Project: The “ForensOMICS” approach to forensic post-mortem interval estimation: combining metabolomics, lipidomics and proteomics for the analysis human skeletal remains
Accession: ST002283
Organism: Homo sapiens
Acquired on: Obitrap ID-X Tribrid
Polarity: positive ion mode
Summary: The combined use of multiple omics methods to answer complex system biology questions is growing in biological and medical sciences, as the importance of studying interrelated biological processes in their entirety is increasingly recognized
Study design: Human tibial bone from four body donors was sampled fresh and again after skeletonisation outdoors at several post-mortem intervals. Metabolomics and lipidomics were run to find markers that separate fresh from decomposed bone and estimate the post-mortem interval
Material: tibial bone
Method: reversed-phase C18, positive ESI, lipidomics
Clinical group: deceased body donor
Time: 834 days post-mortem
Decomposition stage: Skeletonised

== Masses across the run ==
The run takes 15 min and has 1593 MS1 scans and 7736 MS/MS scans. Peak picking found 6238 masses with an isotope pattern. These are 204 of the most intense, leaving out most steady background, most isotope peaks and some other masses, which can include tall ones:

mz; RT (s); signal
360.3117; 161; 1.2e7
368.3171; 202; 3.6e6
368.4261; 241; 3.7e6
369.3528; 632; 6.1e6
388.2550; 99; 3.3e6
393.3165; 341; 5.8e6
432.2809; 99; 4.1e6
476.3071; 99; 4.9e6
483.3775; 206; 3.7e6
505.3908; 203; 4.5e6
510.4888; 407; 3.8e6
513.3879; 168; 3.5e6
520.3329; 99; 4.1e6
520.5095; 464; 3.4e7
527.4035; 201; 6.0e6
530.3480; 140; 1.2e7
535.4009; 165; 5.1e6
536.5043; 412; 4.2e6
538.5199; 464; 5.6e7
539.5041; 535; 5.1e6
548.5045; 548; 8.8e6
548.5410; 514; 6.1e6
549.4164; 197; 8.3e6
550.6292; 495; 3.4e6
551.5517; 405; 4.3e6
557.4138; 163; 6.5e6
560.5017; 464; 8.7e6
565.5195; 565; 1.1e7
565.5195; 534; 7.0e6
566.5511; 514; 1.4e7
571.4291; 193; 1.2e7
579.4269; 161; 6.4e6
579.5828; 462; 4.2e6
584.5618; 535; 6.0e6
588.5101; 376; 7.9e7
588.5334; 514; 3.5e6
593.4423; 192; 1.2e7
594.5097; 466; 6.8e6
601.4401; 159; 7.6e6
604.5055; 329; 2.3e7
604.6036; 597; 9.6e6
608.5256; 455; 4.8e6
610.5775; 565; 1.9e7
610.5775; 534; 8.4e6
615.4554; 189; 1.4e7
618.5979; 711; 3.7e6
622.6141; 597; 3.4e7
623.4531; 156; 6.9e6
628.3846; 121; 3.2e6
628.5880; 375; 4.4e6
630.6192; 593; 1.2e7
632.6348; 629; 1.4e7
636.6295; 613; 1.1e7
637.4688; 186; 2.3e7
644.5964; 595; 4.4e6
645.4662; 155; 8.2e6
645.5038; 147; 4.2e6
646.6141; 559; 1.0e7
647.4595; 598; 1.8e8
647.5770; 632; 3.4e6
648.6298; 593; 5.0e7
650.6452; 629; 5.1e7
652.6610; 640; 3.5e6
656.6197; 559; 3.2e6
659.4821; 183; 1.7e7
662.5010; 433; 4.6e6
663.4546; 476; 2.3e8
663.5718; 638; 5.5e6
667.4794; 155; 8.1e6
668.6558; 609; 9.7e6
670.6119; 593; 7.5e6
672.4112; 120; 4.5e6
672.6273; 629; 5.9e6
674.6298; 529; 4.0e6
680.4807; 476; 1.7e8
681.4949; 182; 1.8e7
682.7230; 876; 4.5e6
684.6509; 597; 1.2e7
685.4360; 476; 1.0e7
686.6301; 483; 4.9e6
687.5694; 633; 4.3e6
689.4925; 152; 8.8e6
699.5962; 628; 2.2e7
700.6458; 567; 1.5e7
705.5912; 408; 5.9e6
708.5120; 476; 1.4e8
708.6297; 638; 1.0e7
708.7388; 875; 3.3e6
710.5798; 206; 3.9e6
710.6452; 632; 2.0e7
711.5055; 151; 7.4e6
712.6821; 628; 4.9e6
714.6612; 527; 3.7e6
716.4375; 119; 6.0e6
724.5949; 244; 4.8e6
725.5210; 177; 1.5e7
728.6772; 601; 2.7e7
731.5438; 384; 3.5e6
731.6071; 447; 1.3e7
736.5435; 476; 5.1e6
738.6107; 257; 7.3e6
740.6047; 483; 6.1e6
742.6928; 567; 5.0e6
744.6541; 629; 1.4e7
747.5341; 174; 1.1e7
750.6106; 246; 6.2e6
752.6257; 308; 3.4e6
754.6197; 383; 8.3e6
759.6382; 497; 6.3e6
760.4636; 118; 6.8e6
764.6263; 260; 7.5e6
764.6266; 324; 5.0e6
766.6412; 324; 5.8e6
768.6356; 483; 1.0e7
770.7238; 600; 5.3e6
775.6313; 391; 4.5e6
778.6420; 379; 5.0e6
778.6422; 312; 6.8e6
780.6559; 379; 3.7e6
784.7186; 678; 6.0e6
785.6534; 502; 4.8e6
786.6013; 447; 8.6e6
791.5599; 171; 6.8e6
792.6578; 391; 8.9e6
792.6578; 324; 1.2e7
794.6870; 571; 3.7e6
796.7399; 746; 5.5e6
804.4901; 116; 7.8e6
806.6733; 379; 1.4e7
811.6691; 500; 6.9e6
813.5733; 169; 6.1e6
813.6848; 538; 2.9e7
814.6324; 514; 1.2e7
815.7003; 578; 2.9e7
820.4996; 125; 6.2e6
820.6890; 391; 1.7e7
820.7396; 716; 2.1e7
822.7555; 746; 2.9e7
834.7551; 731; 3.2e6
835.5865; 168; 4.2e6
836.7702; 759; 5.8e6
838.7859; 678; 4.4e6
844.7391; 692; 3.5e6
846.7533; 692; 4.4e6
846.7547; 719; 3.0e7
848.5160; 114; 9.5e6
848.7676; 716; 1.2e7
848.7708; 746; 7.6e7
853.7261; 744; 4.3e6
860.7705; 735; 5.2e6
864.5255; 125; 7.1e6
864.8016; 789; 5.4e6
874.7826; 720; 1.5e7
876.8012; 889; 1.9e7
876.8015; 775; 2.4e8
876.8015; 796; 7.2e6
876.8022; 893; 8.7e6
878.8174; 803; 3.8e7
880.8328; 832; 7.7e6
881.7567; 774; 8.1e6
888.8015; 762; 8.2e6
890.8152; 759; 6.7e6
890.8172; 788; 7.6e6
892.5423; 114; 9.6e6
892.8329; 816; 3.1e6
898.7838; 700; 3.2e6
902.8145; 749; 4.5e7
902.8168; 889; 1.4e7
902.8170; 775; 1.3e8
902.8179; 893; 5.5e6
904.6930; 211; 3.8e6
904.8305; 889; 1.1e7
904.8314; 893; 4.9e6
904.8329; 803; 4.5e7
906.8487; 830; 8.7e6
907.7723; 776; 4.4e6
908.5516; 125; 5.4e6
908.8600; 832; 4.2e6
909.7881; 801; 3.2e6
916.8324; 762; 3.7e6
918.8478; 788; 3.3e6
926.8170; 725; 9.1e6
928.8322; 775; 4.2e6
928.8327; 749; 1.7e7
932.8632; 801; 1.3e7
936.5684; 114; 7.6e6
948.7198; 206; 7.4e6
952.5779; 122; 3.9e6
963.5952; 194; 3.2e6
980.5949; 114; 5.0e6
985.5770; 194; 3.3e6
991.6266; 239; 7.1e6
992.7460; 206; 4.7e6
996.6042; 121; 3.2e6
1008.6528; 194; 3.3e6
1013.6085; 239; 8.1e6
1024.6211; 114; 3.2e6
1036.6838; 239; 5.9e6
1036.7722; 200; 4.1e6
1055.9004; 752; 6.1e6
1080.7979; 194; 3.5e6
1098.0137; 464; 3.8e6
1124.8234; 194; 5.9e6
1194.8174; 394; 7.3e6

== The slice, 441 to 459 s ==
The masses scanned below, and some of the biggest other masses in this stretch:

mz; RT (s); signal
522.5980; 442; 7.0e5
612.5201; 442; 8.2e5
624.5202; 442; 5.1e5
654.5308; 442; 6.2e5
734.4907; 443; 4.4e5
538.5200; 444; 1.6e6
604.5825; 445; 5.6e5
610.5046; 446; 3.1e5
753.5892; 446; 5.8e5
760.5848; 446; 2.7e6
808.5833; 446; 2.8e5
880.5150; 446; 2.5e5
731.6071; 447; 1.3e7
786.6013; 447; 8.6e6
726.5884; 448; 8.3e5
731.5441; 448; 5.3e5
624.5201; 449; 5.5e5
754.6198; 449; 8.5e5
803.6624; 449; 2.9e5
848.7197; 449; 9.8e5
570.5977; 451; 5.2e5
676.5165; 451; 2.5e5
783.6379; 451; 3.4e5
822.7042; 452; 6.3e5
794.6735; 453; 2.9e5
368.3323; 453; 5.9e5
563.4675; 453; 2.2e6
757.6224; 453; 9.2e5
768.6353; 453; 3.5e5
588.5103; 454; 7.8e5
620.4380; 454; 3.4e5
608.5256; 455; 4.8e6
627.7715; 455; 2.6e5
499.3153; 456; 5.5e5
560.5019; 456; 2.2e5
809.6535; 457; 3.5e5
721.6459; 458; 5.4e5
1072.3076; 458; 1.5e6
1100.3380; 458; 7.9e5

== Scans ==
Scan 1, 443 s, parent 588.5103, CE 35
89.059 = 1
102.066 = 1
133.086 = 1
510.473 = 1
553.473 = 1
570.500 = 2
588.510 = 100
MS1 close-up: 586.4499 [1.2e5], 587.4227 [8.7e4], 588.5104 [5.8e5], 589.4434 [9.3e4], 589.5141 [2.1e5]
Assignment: Tentative composition C36H66N3O3+.
Peaks:
102.066: C3H8N3O+
553.473: C36H61N2O2+ (H2O + NH3 lost)
570.500: C36H64N3O2+ (H2O lost)
588.510: C36H66N3O3+ precursor

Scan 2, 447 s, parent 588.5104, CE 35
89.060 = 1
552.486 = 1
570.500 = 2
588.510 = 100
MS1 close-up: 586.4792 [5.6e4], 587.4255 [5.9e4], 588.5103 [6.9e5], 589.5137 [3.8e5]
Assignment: Tentative composition C36H66N3O3+.
Peaks:
570.500: C36H64N3O2+ (H2O lost)
588.510: C36H66N3O3+ precursor

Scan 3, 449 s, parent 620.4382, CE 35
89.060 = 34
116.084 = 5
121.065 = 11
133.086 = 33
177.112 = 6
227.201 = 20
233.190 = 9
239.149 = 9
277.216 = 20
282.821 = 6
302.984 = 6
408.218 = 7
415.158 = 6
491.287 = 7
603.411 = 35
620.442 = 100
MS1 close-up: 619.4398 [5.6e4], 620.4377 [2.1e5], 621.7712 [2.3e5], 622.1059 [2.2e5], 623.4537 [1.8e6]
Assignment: Neutral losses: NH3 to 603.411. By mass alone: 121.065 C8H9O+, 89.060 C4H9O2+. Commonly read as 89.060 (polyethylene glycol unit), though other structures fit. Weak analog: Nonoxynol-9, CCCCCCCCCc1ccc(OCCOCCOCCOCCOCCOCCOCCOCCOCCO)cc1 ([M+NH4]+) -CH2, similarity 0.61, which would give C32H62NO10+.

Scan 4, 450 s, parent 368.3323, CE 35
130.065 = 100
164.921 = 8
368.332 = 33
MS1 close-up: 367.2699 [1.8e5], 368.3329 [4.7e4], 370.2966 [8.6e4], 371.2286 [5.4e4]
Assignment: By mass alone: 130.065 C9H8N+. Commonly read as 130.065 (indole methylene), though other structures fit. Candidate ion formulas, none certain: C26H42N+ 0.25.

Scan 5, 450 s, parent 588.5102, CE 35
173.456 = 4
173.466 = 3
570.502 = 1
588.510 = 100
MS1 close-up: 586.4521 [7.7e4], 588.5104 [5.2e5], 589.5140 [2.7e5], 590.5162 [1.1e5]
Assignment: Tentative composition C36H66N3O3+. This scan alone may not settle the call.

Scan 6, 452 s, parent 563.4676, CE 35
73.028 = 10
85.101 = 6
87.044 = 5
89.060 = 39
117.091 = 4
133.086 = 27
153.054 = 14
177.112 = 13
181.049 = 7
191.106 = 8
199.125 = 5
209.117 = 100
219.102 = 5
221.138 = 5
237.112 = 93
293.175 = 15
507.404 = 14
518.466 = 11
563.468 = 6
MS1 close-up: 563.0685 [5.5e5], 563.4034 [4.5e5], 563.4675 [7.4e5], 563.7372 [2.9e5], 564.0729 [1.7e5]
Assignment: Ion C35H63O5+, likely [M+H]+ of C35H62O5; structure open.
Peaks:
73.028: C3H5O2+
85.101: C6H13+
87.044: C4H7O2+
117.091: C6H13O2+
153.054: C8H9O3+
181.049: C9H9O4+
191.106: C12H15O2+
209.117: C12H17O3+
219.102: C13H15O3+
237.112: C13H17O4+
293.175: C17H25O4+
507.404: C31H55O5+ (C4H8 lost)
563.468: C35H63O5+ precursor

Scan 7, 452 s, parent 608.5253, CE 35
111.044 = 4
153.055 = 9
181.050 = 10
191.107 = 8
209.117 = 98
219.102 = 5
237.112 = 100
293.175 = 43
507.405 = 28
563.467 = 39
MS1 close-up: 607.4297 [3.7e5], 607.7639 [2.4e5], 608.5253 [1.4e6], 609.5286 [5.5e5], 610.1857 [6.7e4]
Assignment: Tentative composition C37H70NO5+.
Peaks:
111.044: C6H7O2+
153.055: C8H9O3+
181.050: C9H9O4+
191.107: C12H15O2+
209.117: C12H17O3+
219.102: C13H15O3+
237.112: C13H17O4+
293.175: C17H25O4+
507.405: C31H55O5+
563.467: C35H63O5+ (C2H7N lost)

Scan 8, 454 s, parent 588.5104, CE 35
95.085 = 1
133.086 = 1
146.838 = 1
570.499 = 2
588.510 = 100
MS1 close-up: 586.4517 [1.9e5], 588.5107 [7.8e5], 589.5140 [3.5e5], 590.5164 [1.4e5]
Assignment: Tentative composition C36H66N3O3+. This scan alone may not settle the call.
Peaks:
95.085: C7H11+
570.499: C36H64N3O2+ (H2O lost)
588.510: C36H66N3O3+ precursor

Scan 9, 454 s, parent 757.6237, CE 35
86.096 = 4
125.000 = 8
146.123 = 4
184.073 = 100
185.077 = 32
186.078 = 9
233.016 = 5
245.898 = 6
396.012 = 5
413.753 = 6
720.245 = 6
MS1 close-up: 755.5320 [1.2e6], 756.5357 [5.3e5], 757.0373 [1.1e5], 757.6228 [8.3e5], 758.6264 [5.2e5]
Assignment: SM 38:2;O2, C43H85N2O6P, [M+H]+; sphingomyelin by its class-specific fragments. Sum composition; the individual chains are not resolved.
Peaks:
86.096: C5H12N+
125.000: C2H6O4P+
184.073: C5H15NO4P+

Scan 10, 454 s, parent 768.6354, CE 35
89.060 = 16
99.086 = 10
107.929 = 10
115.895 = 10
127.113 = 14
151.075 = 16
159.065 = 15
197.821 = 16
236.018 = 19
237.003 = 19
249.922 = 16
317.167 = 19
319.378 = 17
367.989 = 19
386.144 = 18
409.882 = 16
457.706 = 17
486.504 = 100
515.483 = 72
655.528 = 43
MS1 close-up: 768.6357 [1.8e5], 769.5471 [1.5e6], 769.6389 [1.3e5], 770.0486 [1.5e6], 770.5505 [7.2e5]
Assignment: By mass alone: 159.065 C7H11O4+, 89.060 C4H9O2+. Commonly read as 89.060 (polyethylene glycol unit), though other structures fit.

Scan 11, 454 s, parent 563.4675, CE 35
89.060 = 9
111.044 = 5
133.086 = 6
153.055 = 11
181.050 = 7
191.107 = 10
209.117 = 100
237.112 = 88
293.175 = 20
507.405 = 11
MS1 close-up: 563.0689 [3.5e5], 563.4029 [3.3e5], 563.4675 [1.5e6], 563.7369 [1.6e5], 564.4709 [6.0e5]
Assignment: The ion is C35H63O5+.
Peaks:
111.044: C6H7O2+
153.055: C8H9O3+
181.050: C9H9O4+
191.107: C12H15O2+
209.117: C12H17O3+
237.112: C13H17O4+
293.175: C17H25O4+
507.405: C31H55O5+ (C4H8 lost)

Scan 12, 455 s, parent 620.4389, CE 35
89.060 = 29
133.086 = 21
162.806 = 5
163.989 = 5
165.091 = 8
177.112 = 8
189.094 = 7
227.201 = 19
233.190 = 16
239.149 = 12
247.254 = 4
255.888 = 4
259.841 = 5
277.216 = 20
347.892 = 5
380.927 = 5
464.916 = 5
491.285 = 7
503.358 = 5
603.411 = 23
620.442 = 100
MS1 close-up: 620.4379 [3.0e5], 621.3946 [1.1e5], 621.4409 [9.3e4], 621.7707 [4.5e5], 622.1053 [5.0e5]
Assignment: Neutral losses: NH3 to 603.411. By mass alone: 89.060 C4H9O2+. Commonly read as 89.060 (polyethylene glycol unit), though other structures fit.

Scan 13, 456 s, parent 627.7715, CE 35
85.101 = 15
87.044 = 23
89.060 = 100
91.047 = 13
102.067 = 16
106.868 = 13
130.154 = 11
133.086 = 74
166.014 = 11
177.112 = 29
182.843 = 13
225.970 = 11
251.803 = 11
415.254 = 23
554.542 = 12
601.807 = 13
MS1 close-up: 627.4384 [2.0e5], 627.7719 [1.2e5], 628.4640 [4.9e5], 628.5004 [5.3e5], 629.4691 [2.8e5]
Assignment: By mass alone: 89.060 C4H9O2+, 87.044 C4H7O2+, 85.101 C6H13+. Commonly read as 89.060 (polyethylene glycol unit), though other structures fit. The spectrum may be mixed.

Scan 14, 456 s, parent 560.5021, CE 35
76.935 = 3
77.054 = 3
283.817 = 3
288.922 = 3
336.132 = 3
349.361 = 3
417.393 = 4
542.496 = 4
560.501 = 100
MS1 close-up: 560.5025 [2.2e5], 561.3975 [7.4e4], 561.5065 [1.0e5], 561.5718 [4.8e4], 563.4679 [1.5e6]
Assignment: The ion is C34H67NNaO3+. This ion alone may not settle the call.

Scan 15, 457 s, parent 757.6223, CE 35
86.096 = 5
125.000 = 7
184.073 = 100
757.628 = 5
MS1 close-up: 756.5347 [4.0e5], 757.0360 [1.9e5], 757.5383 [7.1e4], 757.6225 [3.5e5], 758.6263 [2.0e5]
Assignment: SM 38:2;O2, C43H85N2O6P, [M+H]+; sphingomyelin by its class-specific fragments.
Peaks:
86.096: C5H12N+
125.000: C2H6O4P+
184.073: C5H15NO4P+
757.628: C43H86N2O6P+ precursor

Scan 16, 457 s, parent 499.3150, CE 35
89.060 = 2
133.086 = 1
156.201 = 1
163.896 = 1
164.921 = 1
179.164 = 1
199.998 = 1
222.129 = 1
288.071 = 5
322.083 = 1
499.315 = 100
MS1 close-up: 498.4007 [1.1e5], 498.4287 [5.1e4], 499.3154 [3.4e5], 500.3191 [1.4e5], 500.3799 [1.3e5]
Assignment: By mass alone: 89.060 C4H9O2+. Commonly read as 89.060 (polyethylene glycol unit), though other structures fit. Candidate ion formulas, none certain: C22H48N2O8P+ 0.12.

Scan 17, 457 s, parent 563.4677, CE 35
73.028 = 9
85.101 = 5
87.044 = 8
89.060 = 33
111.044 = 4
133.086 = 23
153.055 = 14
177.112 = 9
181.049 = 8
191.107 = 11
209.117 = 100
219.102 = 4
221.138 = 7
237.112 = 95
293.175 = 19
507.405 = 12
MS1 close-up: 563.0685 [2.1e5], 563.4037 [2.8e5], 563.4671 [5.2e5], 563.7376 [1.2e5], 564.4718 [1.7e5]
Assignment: Ion C35H63O5+, likely [M+H]+ of C35H62O5; structure open.
Peaks:
73.028: C3H5O2+
85.101: C6H13+
87.044: C4H7O2+
111.044: C6H7O2+
153.055: C8H9O3+
181.049: C9H9O4+
191.107: C12H15O2+
209.117: C12H17O3+
219.102: C13H15O3+
237.112: C13H17O4+
293.175: C17H25O4+
507.405: C31H55O5+ (C4H8 lost)

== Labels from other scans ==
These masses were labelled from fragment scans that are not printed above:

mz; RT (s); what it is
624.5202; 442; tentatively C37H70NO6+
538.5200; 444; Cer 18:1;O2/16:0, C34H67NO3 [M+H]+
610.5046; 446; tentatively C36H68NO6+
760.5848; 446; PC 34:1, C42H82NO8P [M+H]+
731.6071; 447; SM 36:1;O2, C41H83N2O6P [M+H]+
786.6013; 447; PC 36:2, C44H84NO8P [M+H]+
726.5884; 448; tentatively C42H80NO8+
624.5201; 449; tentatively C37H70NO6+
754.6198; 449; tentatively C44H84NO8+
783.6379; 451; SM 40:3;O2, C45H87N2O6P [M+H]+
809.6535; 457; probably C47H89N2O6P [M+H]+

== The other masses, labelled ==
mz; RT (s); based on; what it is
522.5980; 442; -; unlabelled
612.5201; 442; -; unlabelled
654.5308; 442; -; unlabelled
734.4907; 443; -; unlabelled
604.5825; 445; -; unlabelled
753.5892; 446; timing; probably [M+Na]+ of the molecule that gives 731.6071 (SM 36:1;O2)
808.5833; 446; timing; probably [M+Na]+ of the molecule that gives 786.6013 (PC 36:2)
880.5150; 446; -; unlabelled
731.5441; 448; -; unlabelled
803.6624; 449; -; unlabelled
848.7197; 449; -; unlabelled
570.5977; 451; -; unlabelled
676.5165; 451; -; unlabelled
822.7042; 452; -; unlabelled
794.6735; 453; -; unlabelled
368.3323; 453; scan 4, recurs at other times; unlabelled (perhaps background, or a peak's tail)
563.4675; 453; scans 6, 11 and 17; probably C35H62O5 [M+H]+
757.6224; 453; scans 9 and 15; SM 38:2;O2, C43H85N2O6P [M+H]+
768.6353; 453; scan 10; unlabelled
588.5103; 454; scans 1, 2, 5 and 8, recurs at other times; tentatively C36H66N3O3+ (perhaps background, or a peak's tail)
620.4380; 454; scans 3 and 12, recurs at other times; unlabelled (perhaps background, or a peak's tail)
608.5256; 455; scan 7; tentatively C37H70NO5+
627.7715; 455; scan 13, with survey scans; probably an isotope peak of 627.4371
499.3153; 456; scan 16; unlabelled
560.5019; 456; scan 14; probably C34H67NNaO3+
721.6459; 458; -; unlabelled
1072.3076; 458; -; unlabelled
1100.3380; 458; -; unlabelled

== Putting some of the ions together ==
- At 447 s, 2 masses probably come from one molecule, SM 36:1;O2 (C41H83N2O6P): 731.6071 [M+H]+ and 753.5892 [M+Na]+.
- At 447 s, 2 masses probably come from one molecule, PC 36:2 (C44H84NO8P): 786.6013 [M+H]+ and 808.5833 [M+Na]+.